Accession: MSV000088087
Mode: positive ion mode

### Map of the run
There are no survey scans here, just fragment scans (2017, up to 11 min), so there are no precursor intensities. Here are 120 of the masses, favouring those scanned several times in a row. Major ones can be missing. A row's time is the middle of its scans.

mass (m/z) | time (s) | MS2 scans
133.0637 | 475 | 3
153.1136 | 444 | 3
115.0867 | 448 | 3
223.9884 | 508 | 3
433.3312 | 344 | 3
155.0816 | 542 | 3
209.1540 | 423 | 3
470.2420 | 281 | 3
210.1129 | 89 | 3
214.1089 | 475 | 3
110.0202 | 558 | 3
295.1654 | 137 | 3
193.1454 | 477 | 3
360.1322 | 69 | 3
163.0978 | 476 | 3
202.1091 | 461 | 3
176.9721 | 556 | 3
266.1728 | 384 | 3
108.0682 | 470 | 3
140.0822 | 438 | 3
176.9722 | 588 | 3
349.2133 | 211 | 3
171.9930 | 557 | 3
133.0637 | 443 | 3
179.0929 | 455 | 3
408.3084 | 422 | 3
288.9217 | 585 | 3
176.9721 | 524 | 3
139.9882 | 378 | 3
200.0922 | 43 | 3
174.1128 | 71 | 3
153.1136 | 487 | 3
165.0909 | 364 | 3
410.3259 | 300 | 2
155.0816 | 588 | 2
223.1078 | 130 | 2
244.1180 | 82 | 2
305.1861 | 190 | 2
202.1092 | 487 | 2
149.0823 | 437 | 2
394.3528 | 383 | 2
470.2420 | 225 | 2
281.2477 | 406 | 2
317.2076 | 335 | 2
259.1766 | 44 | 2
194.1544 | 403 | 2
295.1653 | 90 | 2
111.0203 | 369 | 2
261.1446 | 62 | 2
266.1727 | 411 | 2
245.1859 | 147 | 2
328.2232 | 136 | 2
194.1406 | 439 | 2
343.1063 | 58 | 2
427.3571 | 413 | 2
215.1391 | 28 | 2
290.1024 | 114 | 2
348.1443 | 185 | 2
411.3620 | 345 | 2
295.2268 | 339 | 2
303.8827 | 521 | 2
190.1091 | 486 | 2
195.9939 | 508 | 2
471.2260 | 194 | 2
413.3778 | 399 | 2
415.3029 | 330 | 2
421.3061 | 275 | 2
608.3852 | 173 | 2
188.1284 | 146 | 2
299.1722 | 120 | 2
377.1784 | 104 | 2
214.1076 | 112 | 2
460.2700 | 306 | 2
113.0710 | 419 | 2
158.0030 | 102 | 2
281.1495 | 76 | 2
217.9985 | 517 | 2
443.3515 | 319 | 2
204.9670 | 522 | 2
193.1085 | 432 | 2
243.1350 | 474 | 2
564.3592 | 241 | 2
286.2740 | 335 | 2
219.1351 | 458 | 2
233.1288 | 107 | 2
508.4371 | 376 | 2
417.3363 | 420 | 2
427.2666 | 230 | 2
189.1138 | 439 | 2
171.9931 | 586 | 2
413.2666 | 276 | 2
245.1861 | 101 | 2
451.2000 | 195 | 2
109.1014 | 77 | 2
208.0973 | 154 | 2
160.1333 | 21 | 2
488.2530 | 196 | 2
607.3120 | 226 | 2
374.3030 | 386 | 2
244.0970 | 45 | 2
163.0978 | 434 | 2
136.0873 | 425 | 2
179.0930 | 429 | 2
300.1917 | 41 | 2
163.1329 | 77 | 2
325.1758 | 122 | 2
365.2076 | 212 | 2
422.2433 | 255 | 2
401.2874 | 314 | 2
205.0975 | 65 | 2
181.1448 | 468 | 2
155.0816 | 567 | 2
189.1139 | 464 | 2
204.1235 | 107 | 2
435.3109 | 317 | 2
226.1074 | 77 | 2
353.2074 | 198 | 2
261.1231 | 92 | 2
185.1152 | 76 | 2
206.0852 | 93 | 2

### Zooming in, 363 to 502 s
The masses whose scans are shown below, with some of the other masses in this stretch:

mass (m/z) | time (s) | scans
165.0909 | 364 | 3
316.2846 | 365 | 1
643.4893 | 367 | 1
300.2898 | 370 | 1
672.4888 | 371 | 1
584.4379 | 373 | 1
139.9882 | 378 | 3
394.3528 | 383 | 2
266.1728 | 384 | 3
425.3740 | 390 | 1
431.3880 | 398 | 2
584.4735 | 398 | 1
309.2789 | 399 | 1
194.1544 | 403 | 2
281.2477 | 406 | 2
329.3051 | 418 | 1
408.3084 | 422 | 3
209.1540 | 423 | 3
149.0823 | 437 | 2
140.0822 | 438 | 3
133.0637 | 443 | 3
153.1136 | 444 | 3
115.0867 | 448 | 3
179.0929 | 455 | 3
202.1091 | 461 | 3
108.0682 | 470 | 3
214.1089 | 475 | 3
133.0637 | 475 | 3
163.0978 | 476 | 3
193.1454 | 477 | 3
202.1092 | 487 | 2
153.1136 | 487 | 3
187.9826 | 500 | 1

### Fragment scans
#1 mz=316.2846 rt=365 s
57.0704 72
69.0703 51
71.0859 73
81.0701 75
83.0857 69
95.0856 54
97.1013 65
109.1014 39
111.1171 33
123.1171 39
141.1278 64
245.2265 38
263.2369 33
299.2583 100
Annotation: The ion is C18H38NO3+. Likely class: Fatty Acyls.
Assigned peaks: 57.0704 = C4H9+; 69.0703 = C5H9+; 71.0859 = C5H11+; 81.0701 = C6H9+; 83.0857 = C6H11+; 95.0856 = C7H11+; 97.1013 = C7H13+; 109.1014 = C8H13+; 111.1171 = C8H15+; 123.1171 = C9H15+; 141.1278 = C9H17O+; 245.2265 = C18H29+; 263.2369 = C18H31O+; 299.2583 = C18H35O3+

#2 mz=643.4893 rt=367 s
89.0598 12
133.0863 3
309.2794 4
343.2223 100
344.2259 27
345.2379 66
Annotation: Formula candidates: C35H67N2O8+, score 0.55. Under C35H67N2O8+: assigned ions: 345.2379 C17H33N2O5+, 343.2223 C17H31N2O5+. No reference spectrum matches.

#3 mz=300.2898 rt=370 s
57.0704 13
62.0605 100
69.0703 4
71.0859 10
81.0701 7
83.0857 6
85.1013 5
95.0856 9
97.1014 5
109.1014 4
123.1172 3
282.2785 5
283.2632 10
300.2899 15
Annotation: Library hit: Palmitoylethanolamide; C18H37NO2; [M+H]+; CCCCCCCCCCCCCCCC(=O)NCCO. The spectrum does not place double bonds or branches. Class: Organic acids and derivatives > Carboximidic acids and derivatives.
Assigned peaks: 57.0704 = C4H9+; 62.0605 = C2H8NO+; 69.0703 = C5H9+; 71.0859 = C5H11+; 81.0701 = C6H9+; 83.0857 = C6H11+; 85.1013 = C6H13+; 95.0856 = C7H11+; 97.1014 = C7H13+; 109.1014 = C8H13+; 123.1172 = C9H15+; 283.2632 = C18H35O2+; 300.2899 = C18H38NO2+ (precursor)

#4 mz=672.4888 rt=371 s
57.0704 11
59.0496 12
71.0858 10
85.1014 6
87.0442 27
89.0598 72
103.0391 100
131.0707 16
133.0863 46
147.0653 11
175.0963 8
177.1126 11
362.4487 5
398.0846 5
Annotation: Ion C33H70NO12+, likely [M+NH4]+ of C33H66O12; structure open. Likely class: Carboxylic acids and derivatives.
Assigned peaks: 57.0704 = C4H9+; 59.0496 = C3H7O+; 71.0858 = C5H11+; 85.1014 = C6H13+; 87.0442 = C4H7O2+; 89.0598 = C4H9O2+; 103.0391 = C4H7O3+; 131.0707 = C6H11O3+; 133.0863 = C6H13O3+; 147.0653 = C6H11O4+; 175.0963 = C8H15O4+; 177.1126 = C8H17O4+

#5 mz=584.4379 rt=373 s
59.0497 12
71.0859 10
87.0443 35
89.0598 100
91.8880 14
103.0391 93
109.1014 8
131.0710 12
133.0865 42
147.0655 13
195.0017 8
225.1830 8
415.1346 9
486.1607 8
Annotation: Ion C29H62NO10+, likely [M+NH4]+ of C29H58O10; structure open. Likely class: Carboxylic acids and derivatives.
Possible structures for C29H58O10 [M+NH4]+ (probability): CCCCCCCCCCCCCOCCOCCOCCOCCOCCOCCOCCOCC(=O)O: 0.50; not listed: 0.50
Assigned peaks: 59.0497 = C3H7O+; 71.0859 = C5H11+; 87.0443 = C4H7O2+; 89.0598 = C4H9O2+; 103.0391 = C4H7O3+; 109.1014 = C8H13+; 131.0710 = C6H11O3+; 133.0865 = C6H13O3+; 147.0655 = C6H11O4+

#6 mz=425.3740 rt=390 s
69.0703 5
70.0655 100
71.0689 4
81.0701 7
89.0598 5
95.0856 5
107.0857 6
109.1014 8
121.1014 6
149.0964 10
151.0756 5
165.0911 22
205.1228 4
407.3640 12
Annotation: Tentative composition C25H49N2O3+.
Assigned peaks: 69.0703 = C5H9+; 70.0655 = C4H8N+; 81.0701 = C6H9+; 95.0856 = C7H11+; 107.0857 = C8H11+; 109.1014 = C8H13+; 121.1014 = C9H13+; 149.0964 = C10H13O+; 151.0756 = C9H11O2+; 165.0911 = C10H13O2+; 205.1228 = C13H17O2+; 407.3640 = C25H47N2O2+

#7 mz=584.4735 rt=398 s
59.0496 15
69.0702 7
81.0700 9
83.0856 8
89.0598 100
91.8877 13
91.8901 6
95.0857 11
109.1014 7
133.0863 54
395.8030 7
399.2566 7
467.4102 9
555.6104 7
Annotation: Ion C30H66NO9+, likely [M+NH4]+ of C30H62O9; structure open. Likely class: Organooxygen compounds.
Possible structures for C30H62O9 [M+NH4]+ (probability): CCCCCCCCCCCCCCOCCOCCOCCOCCOCCOCCOCCOCCO: 0.44; CCCCCCCCOCCOCCOCCOCCOCCOCCOCCOCCOCCCCCC: 0.13; CCCCCCCOCCOCCOCCOCCOCCOCCOCCOCCOCCCCCCC: 0.05; CCCCCCCCOCCOCCOCCOCCOCCOCCOCCOOCCCCCCCC: 0.04; not listed: 0.34
Assigned peaks: 59.0496 = C3H7O+; 69.0702 = C5H9+; 81.0700 = C6H9+; 83.0856 = C6H11+; 89.0598 = C4H9O2+; 95.0857 = C7H11+; 109.1014 = C8H13+; 133.0863 = C6H13O3+; 467.4102 = C29H55O4+

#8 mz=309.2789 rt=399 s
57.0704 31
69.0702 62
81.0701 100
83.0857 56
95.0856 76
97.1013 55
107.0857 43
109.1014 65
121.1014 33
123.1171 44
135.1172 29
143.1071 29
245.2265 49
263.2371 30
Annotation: The ion is C20H37O2+. Likely class: Fatty Acyls.
Assigned peaks: 57.0704 = C4H9+; 69.0702 = C5H9+; 81.0701 = C6H9+; 83.0857 = C6H11+; 95.0856 = C7H11+; 97.1013 = C7H13+; 107.0857 = C8H11+; 109.1014 = C8H13+; 121.1014 = C9H13+; 123.1171 = C9H15+; 135.1172 = C10H15+; 143.1071 = C8H15O2+; 245.2265 = C18H29+; 263.2371 = C18H31O+

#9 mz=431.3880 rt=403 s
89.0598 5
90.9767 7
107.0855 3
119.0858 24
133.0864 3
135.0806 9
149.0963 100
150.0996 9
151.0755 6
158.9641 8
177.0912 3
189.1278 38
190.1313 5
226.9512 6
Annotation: The ion is C29H51O2+.
Assigned peaks: 119.0858 = C9H11+; 135.0806 = C9H11O+; 149.0963 = C10H13O+; 151.0755 = C9H11O2+; 189.1278 = C13H17O+

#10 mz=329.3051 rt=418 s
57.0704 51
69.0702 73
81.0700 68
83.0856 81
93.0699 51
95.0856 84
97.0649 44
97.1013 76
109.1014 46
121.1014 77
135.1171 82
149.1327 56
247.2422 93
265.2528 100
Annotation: Ion C20H41O3+, likely [M+H]+ of C20H40O3; structure open. Likely class: Fatty Acyls.
Possible structures for C20H40O3 [M+H]+ (probability): ethyl 12-hydroxyoctadecanoate, CCCCCCC(O)CCCCCCCCCCC(=O)OCC: 0.06; ethyl 10-hydroxyoctadecanoate, CCCCCCCCC(O)CCCCCCCCC(=O)OCC: 0.06; ethyl 9-hydroxyoctadecanoate, CCCCCCCCCC(O)CCCCCCCC(=O)OCC: 0.04; ethyl 7-hydroxyoctadecanoate, CCCCCCCCCCCC(O)CCCCCC(=O)OCC: 0.03; not listed: 0.81
Assigned peaks: 57.0704 = C4H9+; 69.0702 = C5H9+; 81.0700 = C6H9+; 83.0856 = C6H11+; 93.0699 = C7H9+; 95.0856 = C7H11+; 97.0649 = C6H9O+; 97.1013 = C7H13+; 109.1014 = C8H13+; 121.1014 = C9H13+; 135.1171 = C10H15+; 149.1327 = C11H17+; 247.2422 = C18H31+; 265.2528 = C18H33O+

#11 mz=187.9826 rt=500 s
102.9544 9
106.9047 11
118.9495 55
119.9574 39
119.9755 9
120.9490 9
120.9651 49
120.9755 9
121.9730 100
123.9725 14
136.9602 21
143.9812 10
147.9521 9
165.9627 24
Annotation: Likely inorganic or metal-containing ion.

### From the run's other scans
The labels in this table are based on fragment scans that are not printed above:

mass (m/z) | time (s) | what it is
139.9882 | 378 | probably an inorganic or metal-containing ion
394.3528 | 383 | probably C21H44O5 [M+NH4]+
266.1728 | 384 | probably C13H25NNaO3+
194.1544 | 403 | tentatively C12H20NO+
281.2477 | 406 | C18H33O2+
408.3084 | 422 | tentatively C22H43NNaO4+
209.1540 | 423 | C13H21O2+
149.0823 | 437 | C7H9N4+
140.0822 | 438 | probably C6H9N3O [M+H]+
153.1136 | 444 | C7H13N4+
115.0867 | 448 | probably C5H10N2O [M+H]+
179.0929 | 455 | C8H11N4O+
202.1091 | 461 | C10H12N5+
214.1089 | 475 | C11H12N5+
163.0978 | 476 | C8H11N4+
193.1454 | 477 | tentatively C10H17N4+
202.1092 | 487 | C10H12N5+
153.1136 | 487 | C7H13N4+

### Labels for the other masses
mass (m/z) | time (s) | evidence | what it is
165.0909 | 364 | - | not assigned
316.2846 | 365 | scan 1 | C18H38NO3+
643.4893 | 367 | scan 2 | not assigned
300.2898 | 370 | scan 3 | putatively Palmitoylethanolamide or an isomer, C18H37NO2 [M+H]+
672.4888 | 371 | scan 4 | probably C33H66O12 [M+NH4]+
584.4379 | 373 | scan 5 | probably C29H58O10 [M+NH4]+
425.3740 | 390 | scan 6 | tentatively C25H49N2O3+
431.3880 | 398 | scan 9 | C29H51O2+
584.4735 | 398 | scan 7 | probably C30H62O9 [M+NH4]+, in a PEG-type series, so probably a contaminant
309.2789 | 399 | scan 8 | C20H37O2+
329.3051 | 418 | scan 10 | probably C20H40O3 [M+H]+
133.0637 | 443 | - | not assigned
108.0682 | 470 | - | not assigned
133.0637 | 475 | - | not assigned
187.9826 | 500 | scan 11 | probably an inorganic or metal-containing ion